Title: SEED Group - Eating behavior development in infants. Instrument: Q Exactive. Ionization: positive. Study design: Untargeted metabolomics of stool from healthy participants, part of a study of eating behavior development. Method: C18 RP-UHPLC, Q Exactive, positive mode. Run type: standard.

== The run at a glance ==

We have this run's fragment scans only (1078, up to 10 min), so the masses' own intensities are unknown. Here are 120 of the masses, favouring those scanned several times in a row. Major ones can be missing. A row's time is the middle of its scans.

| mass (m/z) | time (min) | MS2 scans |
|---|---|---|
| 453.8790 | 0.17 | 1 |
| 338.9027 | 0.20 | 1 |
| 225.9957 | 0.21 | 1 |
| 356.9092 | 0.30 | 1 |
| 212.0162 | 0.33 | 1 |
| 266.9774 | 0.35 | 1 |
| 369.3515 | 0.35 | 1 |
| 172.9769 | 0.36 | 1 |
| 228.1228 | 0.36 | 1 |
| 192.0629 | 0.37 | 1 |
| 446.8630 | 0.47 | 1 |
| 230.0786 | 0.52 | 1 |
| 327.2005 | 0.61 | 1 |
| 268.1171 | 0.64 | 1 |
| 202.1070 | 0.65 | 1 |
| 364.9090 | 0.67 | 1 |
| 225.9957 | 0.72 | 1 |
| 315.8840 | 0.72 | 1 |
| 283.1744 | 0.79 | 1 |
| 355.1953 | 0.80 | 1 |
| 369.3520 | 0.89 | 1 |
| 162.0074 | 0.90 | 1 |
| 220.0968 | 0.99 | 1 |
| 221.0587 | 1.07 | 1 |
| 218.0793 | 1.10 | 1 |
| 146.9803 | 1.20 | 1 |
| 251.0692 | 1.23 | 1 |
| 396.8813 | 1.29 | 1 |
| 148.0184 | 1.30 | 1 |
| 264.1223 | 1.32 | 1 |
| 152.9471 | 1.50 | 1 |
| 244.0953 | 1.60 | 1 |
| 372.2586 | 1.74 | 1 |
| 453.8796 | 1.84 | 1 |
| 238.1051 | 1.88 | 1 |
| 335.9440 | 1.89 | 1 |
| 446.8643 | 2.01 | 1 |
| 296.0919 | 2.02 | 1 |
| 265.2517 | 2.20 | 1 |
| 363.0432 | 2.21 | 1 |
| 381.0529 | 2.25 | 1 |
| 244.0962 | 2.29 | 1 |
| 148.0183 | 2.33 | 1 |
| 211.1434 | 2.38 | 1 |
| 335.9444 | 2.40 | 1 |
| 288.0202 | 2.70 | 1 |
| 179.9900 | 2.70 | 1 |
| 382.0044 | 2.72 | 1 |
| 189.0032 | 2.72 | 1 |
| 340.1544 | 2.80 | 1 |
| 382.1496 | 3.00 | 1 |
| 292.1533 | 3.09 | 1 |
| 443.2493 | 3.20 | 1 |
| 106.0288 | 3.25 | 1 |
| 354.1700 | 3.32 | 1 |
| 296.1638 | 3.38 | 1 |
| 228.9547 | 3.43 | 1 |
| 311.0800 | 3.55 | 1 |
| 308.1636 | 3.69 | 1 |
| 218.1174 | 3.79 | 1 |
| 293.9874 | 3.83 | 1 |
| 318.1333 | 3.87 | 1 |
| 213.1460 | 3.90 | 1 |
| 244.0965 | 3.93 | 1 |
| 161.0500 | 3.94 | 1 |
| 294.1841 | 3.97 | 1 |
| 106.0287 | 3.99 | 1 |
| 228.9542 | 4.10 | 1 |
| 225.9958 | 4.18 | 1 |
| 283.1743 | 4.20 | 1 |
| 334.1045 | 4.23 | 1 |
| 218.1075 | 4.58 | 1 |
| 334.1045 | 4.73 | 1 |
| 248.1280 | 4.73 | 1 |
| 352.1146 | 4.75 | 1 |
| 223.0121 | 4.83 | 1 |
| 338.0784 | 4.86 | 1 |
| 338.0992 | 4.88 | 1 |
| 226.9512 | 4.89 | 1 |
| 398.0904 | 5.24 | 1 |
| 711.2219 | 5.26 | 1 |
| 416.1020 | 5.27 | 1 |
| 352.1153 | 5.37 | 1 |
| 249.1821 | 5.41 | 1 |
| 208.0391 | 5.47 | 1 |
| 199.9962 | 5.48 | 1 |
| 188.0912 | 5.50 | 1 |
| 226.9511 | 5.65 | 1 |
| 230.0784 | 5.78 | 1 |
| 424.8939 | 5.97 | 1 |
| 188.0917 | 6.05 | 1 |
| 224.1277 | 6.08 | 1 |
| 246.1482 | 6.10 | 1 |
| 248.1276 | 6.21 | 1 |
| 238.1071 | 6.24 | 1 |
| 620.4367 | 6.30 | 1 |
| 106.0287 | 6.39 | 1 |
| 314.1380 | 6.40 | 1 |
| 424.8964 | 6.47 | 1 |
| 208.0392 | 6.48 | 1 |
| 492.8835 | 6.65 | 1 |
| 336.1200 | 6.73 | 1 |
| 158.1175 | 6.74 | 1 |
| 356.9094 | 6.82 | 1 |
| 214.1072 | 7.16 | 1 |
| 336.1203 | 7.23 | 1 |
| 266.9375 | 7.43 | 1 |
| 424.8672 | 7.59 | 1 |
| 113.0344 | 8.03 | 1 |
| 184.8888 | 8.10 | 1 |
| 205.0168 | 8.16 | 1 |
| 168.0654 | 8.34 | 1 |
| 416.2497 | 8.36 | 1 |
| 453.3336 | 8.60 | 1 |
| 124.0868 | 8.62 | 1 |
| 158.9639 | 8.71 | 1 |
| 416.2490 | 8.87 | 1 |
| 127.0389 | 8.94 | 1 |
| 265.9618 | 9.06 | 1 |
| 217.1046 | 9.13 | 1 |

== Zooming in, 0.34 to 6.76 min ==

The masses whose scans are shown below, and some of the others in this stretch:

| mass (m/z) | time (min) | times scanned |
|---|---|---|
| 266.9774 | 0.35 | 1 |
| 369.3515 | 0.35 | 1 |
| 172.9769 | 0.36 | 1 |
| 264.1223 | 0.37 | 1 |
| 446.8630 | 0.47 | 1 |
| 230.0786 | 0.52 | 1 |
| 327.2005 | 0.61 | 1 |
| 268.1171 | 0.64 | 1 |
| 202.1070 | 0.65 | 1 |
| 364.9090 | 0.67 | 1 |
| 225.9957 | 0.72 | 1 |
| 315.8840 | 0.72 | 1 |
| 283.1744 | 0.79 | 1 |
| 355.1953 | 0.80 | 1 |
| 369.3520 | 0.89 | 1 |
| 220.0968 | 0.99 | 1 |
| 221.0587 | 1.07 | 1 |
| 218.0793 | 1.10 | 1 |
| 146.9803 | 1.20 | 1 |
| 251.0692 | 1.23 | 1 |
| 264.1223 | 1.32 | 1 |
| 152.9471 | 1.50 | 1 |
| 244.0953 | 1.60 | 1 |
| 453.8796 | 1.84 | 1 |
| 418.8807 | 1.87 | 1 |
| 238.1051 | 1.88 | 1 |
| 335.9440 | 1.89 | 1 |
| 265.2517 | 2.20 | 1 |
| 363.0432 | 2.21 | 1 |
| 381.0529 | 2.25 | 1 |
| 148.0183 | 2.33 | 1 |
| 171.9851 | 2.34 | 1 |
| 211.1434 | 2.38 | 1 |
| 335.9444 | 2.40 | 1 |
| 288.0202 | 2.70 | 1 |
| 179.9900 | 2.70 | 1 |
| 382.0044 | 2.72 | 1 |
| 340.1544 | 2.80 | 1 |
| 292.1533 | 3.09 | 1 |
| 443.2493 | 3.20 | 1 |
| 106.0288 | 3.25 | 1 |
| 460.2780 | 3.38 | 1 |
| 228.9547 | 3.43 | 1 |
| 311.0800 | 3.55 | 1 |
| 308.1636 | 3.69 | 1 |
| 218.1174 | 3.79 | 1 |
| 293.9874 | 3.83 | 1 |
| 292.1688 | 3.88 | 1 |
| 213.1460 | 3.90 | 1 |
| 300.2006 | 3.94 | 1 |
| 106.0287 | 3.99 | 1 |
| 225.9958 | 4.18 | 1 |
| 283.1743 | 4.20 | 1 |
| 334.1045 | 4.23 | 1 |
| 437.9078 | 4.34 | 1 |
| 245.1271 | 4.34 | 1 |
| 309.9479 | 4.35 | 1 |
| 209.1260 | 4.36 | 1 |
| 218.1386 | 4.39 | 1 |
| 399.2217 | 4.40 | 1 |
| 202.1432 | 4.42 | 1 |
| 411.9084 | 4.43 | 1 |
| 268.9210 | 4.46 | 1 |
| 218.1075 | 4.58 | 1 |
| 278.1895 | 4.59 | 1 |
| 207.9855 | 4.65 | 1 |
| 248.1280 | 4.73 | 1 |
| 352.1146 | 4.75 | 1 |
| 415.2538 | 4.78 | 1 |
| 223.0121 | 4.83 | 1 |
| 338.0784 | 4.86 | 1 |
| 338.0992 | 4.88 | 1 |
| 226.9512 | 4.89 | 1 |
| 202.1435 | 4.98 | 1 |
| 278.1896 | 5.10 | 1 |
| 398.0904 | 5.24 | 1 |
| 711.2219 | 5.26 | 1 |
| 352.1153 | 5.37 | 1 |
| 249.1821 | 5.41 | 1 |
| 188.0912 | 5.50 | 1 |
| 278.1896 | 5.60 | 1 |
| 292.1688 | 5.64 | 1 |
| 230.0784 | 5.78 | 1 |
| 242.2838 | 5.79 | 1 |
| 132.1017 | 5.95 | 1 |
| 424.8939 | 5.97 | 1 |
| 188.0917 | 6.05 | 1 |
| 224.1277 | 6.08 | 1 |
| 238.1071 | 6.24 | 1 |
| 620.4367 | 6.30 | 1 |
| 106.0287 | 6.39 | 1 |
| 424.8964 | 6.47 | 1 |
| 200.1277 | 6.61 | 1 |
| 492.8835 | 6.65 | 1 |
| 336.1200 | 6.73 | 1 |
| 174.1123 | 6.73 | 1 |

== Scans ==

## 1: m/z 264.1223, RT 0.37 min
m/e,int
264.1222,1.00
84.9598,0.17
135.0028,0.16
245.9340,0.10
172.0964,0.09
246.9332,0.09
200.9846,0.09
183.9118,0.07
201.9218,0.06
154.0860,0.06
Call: Tentative composition C14H18NO4+.

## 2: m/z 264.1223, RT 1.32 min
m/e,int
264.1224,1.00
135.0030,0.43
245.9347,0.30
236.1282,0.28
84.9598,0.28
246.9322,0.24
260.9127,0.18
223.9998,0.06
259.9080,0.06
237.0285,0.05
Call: Precursor loses CO to 236.1282. Formula: undetermined. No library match.

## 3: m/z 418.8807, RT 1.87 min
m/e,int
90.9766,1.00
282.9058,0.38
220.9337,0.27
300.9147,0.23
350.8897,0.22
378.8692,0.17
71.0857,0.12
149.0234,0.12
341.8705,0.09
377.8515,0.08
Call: Likely inorganic or metal-containing ion.

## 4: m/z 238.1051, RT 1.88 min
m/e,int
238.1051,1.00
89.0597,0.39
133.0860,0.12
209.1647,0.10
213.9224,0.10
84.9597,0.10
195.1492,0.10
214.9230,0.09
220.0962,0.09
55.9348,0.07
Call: Precursor loses H2O to 220.0962. Small ions: 133.0860 C6H13O3+, 89.0597 C4H9O2+. Formula: undetermined. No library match.

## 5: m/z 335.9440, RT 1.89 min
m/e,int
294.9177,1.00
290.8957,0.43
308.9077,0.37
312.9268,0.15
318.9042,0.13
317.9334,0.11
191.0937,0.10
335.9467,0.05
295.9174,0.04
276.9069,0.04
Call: Likely inorganic or metal-containing ion.

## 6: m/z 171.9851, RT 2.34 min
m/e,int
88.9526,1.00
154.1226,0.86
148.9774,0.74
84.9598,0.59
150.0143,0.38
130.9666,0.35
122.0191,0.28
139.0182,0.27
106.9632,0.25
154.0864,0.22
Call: Formula: undetermined. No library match.

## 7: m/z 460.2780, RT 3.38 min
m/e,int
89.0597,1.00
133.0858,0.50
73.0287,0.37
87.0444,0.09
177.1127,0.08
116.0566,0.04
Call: Small ions: 133.0858 C6H13O3+, 89.0597 C4H9O2+, 87.0444 C4H7O2+, 73.0287 C3H5O2+. Formula candidates: C21H44NNaO6P+ 0.24. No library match.

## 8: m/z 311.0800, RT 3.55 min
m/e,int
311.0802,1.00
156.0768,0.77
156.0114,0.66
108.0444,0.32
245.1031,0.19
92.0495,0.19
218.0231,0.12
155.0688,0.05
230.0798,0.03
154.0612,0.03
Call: [M+H]+, C12H14N4O4S, COc1cc(NS(=O)(=O)c2ccc(N)cc2)nc(OC)n1, Sulfadimethoxine [level 2] Alternative with the same formula: Sulfadoxine (COc1ncnc(NS(=O)(=O)c2ccc(N)cc2)c1OC). Class: Benzene and substituted derivatives.
Peaks: 92.0495 C6H6N+ | 108.0444 C6H6NO+ | 154.0612 C6H8N3O2+ | 156.0114 C6H6NO2S+ | 156.0768 C6H10N3O2+ | 218.0231 C6H8N3O4S+ | 245.1031 C12H13N4O2+ | 311.0802 C12H15N4O4S+ (precursor)

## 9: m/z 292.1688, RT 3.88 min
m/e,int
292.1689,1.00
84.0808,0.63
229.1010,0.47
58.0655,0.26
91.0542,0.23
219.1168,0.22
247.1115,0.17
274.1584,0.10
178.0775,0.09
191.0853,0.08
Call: Likely formula C20H21NO ([M+H]+, ion C20H22NO+). Class: Dibenzocycloheptenes.
Peaks: 58.0655 C3H8N+ | 84.0808 C5H10N+ | 91.0542 C7H7+ | 178.0775 C14H10+• | 191.0853 C15H11+ | 219.1168 C17H15+ | 229.1010 C18H13+ | 247.1115 C18H15O+ | 274.1584 C20H20N+ | 292.1689 C20H22NO+ (precursor)
Structure candidates for C20H21NO [M+H]+, most likely first: CN(C)CCC=C1c2ccccc2C2OC2c2ccccc21 0.24 | CN(C)CCC=C1c2ccccc2CC(=O)c2ccccc21 (in silico) 0.14 | other 0.62

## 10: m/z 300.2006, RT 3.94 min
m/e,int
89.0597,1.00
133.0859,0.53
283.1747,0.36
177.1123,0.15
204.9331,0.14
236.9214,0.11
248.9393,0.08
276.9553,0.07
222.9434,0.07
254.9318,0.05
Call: Hexaethylene glycol, OCCOCCOCCOCCOCCOCCO; C12H26O7, [M+NH4]+. No standard was run. Class: Organooxygen compounds.
Peaks: 89.0597 C4H9O2+ from *CCOCCO | 133.0859 C6H13O3+ from *CCOCCOCCO | 283.1747 C12H27O7+
Structure candidates for C12H26O7 [M+NH4]+, most likely first: Hexaethylene glycol, OCCOCCOCCOCCOCCOCCO 0.91 | other 0.09

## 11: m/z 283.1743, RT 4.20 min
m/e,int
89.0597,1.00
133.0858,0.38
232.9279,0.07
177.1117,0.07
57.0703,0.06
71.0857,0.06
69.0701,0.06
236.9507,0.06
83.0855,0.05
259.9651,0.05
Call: Tentative: Hexaethylene glycol (C12H26O7, [M+H]+), C(COCCOCCO)OCCOCCOCCO, or a close isomer. (Organooxygen compounds).
Peaks: 89.0597 C4H9O2+ | 133.0858 C6H13O3+ | 177.1117 C8H17O4+

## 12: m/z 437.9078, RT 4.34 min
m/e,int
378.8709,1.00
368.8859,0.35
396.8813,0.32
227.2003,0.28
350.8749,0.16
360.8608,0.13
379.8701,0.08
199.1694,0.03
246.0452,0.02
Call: Likely inorganic or metal-containing ion.

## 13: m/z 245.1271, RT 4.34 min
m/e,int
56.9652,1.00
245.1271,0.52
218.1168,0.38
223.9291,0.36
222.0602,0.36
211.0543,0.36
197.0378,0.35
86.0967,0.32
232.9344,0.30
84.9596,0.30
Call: Precursor loses HCN to 218.1168. Small ions: 86.0967 C5H12N+. Formula: undetermined. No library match.

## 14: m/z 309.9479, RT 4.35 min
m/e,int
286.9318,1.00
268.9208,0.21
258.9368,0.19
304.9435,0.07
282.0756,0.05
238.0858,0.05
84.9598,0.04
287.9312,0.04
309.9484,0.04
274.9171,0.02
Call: Likely inorganic or metal-containing ion.

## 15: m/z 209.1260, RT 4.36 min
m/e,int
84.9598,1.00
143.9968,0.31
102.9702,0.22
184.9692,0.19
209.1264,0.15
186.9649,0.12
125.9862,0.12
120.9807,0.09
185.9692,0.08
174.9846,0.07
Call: Tentative composition C9H18N2NaO2+. Another ion of the same compound would help confirm this. Some main peaks are unassigned, so the spectrum may be mixed.

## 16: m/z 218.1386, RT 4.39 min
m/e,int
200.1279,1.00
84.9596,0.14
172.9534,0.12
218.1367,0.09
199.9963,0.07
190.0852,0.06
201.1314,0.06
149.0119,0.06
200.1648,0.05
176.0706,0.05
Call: Tentative composition C10H20NO4+.
Peaks: 200.1279 C10H18NO3+ | 218.1367 C10H20NO4+ (precursor)

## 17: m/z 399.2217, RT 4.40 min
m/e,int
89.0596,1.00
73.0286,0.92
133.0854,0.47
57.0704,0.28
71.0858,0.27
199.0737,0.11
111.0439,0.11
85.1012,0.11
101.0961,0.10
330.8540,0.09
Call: Tentative composition C17H35O10+.
Peaks: 57.0704 C4H9+ | 71.0858 C5H11+ | 73.0286 C3H5O2+ | 85.1012 C6H13+ | 89.0596 C4H9O2+ | 101.0961 C6H13O+ | 111.0439 C6H7O2+ | 133.0854 C6H13O3+
Structure candidates for C17H34O10 [M+H]+, most likely first: O=C(O)CCOCCOCCOCCOCCOCCOCCOCCO 0.36 | other 0.64

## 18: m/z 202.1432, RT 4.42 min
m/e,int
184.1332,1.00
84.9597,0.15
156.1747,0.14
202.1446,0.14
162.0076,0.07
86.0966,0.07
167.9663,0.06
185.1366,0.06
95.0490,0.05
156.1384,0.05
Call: Composition C10H20NO3+; not identified further.
Peaks: 86.0966 C5H12N+ | 95.0490 C6H7O+ | 156.1384 C9H18NO+ | 184.1332 C10H18NO2+ | 202.1446 C10H20NO3+ (precursor)

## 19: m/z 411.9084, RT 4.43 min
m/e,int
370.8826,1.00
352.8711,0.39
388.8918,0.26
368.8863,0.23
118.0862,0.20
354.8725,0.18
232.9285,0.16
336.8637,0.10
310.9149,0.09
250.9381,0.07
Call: Likely inorganic or metal-containing ion.

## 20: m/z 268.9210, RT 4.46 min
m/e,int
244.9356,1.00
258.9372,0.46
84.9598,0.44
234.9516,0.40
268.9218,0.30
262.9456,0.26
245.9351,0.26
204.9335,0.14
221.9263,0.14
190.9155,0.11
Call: Likely inorganic or metal-containing ion.

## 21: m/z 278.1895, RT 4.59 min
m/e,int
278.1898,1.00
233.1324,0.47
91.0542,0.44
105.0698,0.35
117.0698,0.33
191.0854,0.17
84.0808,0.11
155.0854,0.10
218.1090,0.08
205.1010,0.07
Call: Putatively Amitriptyline (C20H23N, [M+H]+): CN(C)CCC=C1c2ccccc2CCc2ccccc21 Regioisomers cannot be ruled out by MS2.
Peaks: 84.0808 C5H10N+ | 91.0542 C7H7+ benzyl/tropylium | 105.0698 C8H9+ | 117.0698 C9H9+ | 155.0854 C12H11+ | 191.0854 C15H11+ | 205.1010 C16H13+ from *C=C1c2ccccc2CCc2ccccc21 | 218.1090 C17H14+• | 233.1324 C18H17+ | 278.1898 C20H24N+ (precursor)

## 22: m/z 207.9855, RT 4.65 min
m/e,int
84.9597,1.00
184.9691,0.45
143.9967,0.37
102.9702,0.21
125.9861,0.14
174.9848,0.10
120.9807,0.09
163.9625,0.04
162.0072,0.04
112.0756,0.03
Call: Likely inorganic or metal-containing ion.

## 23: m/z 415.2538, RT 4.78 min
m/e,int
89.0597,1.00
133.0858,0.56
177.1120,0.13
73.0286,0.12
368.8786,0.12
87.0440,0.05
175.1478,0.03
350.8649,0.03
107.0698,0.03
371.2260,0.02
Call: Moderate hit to Nonaethylene glycol, OCCOCCOCCOCCOCCOCCOCCOCCOCCO; C18H38O10 as [M+H]+. The formula is firmer than the structure. (Organic oxygen compounds / Organooxygen compounds).
Peaks: 87.0440 C4H7O2+ | 89.0597 C4H9O2+ | 107.0698 C4H11O3+ | 133.0858 C6H13O3+ | 177.1120 C8H17O4+

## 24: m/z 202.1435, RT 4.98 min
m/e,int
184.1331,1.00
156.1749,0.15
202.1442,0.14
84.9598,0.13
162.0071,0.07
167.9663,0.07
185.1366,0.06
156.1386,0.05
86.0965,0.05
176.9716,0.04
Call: Composition C10H20NO3+; not identified further.
Peaks: 86.0965 C5H12N+ | 156.1386 C9H18NO+ | 184.1331 C10H18NO2+ | 202.1442 C10H20NO3+ (precursor)

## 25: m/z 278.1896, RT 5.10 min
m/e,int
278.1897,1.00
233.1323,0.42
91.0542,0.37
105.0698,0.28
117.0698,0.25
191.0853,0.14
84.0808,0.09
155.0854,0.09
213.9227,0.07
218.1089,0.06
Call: Composition C20H24N+; not identified further. Class: Dibenzocycloheptenes.
Peaks: 84.0808 C5H10N+ | 91.0542 C7H7+ | 105.0698 C8H9+ | 117.0698 C9H9+ | 155.0854 C12H11+ | 191.0853 C15H11+ | 218.1089 C17H14+• | 233.1323 C18H17+ | 278.1897 C20H24N+ (precursor)

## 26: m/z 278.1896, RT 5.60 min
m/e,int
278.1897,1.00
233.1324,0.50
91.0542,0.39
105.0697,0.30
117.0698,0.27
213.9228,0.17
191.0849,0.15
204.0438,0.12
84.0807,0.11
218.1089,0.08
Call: Composition C20H24N+; not identified further. Class: Dibenzocycloheptenes.
Peaks: 84.0807 C5H10N+ | 91.0542 C7H7+ | 105.0697 C8H9+ | 117.0698 C9H9+ | 191.0849 C15H11+ | 218.1089 C17H14+• | 233.1324 C18H17+ | 278.1897 C20H24N+ (precursor)

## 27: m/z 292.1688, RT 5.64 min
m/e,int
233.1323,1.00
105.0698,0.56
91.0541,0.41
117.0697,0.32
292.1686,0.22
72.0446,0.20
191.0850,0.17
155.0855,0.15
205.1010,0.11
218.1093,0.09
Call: Composition C20H22NO+; not identified further.
Peaks: 72.0446 C3H6NO+ | 91.0541 C7H7+ | 105.0698 C8H9+ | 117.0697 C9H9+ | 155.0855 C12H11+ | 191.0850 C15H11+ | 205.1010 C16H13+ | 233.1323 C18H17+ | 292.1686 C20H22NO+ (precursor)

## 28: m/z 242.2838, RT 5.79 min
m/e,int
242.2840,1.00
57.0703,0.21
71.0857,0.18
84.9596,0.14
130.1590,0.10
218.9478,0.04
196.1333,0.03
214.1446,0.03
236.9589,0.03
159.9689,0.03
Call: Composition C16H36N+; not identified further. Class: Organonitrogen compounds.
Peaks: 57.0703 C4H9+ | 71.0857 C5H11+ | 130.1590 C8H20N+ | 242.2840 C16H36N+ (precursor)

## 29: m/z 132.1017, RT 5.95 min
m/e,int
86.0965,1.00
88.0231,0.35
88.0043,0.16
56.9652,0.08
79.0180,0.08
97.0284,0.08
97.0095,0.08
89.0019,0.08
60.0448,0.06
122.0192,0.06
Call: Likely formula C6H13NO2 ([M+H]+, ion C6H14NO2+). Class: Carboxylic acids and derivatives.
Peaks: 60.0448 C2H6NO+ | 86.0965 C5H12N+
Structure candidates for C6H13NO2 [M+H]+, most likely first: Leucine, CC(C)CC(N)C(=O)O 0.50 | Isoleucine, CCC(C)C(N)C(=O)O 0.08 | Norleucine, CCCCC(N)C(=O)O 0.03 | other 0.39

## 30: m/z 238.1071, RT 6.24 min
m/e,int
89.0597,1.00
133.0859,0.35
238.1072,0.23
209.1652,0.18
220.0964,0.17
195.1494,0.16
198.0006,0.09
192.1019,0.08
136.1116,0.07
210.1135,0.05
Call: Composition C12H16NO4+; not identified further.
Peaks: 89.0597 C4H9O2+ | 133.0859 C6H13O3+ | 136.1116 C9H14N+ | 192.1019 C11H14NO2+ | 220.0964 C12H14NO3+ | 238.1072 C12H16NO4+ (precursor)

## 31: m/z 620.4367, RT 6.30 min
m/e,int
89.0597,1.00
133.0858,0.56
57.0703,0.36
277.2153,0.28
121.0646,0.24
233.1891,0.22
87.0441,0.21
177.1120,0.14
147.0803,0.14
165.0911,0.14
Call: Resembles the [M+NH4]+ spectrum of Nonoxynol-9 (CCCCCCCCCc1ccc(OCCOCCOCCOCCOCCOCCOCCOCCOCCO)cc1, m/z 634.4525); the precursor differs by -CH2. That gives C32H58O10 ([M+NH4]+). Suggests one CH2 fewer (demethylated form or lower homolog). The formula is firmer than the structure.
Peaks: 57.0703 C4H9+ | 87.0441 C4H7O2+ | 89.0597 C4H9O2+ | 121.0646 C8H9O+ | 133.0858 C6H13O3+ | 147.0803 C10H11O+ | 165.0911 C10H13O2+ | 177.1120 C8H17O4+ | 233.1891 C16H25O+ | 277.2153 C18H29O2+

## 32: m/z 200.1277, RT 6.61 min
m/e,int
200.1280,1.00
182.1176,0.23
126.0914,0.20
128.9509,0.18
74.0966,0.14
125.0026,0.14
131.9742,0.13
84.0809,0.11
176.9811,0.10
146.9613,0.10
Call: Composition C10H18NO3+; not identified further.
Peaks: 74.0966 C4H12N+ | 84.0809 C5H10N+ | 126.0914 C7H12NO+ | 182.1176 C10H16NO2+ | 200.1280 C10H18NO3+ (precursor)

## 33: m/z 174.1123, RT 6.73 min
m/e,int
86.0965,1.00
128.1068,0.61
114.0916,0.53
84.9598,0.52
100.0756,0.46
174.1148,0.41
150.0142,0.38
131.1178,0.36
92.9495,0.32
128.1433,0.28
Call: Likely formula C8H15NO3 ([M+H]+, ion C8H16NO3+).
Peaks: 86.0965 C5H12N+ | 100.0756 C5H10NO+ | 114.0916 C6H12NO+ | 128.1068 C7H14NO+
Structure candidates for C8H15NO3 [M+H]+, most likely first: N-acetyl-l-leucine, CC(=O)NC(CC(C)C)C(=O)O 0.21 | N-Acetyl-allo-isoleucine, CCC(C)C(NC(C)=O)C(=O)O 0.04 | other 0.75

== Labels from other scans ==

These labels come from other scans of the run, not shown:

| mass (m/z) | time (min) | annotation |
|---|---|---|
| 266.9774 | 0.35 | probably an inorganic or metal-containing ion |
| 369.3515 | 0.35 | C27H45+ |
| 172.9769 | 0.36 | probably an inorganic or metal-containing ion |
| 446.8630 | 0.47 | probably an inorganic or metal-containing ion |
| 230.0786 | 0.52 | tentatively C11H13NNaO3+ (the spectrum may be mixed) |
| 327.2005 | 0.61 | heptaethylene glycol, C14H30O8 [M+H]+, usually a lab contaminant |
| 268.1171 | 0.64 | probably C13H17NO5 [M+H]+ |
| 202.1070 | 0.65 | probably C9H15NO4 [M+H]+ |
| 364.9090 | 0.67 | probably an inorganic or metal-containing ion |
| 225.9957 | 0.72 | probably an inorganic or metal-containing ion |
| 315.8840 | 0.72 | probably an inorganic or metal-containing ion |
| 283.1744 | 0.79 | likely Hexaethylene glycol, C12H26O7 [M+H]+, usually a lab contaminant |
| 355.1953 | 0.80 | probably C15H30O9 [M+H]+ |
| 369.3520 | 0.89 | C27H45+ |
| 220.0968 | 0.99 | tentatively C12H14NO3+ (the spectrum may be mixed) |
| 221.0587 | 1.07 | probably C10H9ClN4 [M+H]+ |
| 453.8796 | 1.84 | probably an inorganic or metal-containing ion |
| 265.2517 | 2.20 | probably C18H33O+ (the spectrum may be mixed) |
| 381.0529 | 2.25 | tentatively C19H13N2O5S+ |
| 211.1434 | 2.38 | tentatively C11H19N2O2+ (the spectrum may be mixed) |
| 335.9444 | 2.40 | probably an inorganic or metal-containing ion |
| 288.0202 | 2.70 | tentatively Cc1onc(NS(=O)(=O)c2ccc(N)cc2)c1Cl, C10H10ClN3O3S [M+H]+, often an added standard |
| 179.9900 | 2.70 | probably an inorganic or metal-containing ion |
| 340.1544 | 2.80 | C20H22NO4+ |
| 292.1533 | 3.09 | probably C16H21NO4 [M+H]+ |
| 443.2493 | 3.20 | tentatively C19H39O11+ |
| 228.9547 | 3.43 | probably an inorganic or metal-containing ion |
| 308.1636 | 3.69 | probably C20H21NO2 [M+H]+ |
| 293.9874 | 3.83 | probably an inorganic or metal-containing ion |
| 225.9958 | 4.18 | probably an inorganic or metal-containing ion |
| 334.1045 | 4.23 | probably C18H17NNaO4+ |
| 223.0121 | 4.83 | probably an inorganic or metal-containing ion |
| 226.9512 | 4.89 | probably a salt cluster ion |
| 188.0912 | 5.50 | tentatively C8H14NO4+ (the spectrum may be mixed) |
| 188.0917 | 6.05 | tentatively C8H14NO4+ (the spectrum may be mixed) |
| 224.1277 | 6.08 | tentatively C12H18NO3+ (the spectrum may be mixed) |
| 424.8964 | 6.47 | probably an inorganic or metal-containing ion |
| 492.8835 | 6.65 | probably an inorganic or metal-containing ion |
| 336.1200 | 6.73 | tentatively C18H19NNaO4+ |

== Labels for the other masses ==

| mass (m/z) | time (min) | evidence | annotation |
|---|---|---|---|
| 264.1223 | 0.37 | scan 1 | tentatively C14H18NO4+ |
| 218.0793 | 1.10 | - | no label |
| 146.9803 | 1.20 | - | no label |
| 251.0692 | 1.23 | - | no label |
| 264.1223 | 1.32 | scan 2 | no label |
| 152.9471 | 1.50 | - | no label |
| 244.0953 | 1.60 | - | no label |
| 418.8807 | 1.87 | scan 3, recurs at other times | probably an inorganic or metal-containing ion (perhaps background, or a peak's tail) |
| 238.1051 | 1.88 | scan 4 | no label |
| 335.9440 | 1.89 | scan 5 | probably an inorganic or metal-containing ion |
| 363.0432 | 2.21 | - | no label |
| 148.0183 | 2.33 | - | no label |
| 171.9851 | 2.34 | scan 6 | no label |
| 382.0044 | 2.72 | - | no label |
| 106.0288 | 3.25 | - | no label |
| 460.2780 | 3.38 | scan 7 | no label |
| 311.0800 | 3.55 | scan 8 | putatively Sulfadimethoxine or an isomer, C12H14N4O4S [M+H]+, often an added standard |
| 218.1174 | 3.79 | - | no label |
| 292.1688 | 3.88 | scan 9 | probably C20H21NO [M+H]+ |
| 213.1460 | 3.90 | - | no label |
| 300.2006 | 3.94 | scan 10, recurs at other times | Hexaethylene glycol, C12H26O7 [M+NH4]+, usually a lab contaminant (perhaps background, or a peak's tail) |
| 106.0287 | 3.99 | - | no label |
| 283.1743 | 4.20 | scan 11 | tentatively Hexaethylene glycol or an isomer, C12H26O7 [M+H]+, usually a lab contaminant |
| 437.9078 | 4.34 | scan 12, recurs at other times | probably an inorganic or metal-containing ion (perhaps background, or a peak's tail) |
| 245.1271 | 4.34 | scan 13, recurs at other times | no label (perhaps background, or a peak's tail) |
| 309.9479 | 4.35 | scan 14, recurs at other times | probably an inorganic or metal-containing ion (perhaps background, or a peak's tail) |
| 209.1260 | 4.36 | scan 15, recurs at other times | tentatively C9H18N2NaO2+ (the spectrum may be mixed) (perhaps background, or a peak's tail) |
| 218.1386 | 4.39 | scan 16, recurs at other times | tentatively C10H20NO4+ (perhaps background, or a peak's tail) |
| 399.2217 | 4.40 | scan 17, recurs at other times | tentatively C17H35O10+ (perhaps background, or a peak's tail) |
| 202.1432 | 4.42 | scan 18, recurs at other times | C10H20NO3+ (perhaps background, or a peak's tail) |
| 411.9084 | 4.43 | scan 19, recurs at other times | probably an inorganic or metal-containing ion (perhaps background, or a peak's tail) |
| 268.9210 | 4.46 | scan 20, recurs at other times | probably an inorganic or metal-containing ion (perhaps background, or a peak's tail) |
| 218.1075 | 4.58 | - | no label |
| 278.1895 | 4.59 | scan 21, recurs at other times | putatively Amitriptyline, C20H23N [M+H]+ (perhaps background, or a peak's tail) |
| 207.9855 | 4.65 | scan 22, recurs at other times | probably an inorganic or metal-containing ion (perhaps background, or a peak's tail) |
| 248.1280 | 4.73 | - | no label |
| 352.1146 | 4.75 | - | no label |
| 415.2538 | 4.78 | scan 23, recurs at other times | tentatively Nonaethylene glycol or an isomer, C18H38O10 [M+H]+, usually a lab contaminant (perhaps background, or a peak's tail) |
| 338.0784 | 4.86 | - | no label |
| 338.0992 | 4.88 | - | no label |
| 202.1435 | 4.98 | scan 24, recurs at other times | C10H20NO3+ (perhaps background, or a peak's tail) |
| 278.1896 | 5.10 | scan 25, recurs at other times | C20H24N+ (perhaps background, or a peak's tail) |
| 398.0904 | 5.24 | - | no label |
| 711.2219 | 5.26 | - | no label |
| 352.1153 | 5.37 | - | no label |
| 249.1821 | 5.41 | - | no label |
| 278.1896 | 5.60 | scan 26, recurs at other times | C20H24N+ (perhaps background, or a peak's tail) |
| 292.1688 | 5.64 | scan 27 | C20H22NO+ |
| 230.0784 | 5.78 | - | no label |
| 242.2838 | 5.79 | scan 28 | C16H36N+ |
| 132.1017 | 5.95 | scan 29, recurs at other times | probably C6H13NO2 [M+H]+ (perhaps background, or a peak's tail) |
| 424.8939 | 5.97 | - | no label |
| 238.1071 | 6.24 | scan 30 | C12H16NO4+ |
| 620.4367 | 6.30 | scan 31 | probably C32H58O10 [M+NH4]+, in a PEG-type series, so probably a contaminant |
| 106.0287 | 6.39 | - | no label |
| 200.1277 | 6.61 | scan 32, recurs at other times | C10H18NO3+ (perhaps background, or a peak's tail) |
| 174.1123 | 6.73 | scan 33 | probably C8H15NO3 [M+H]+ |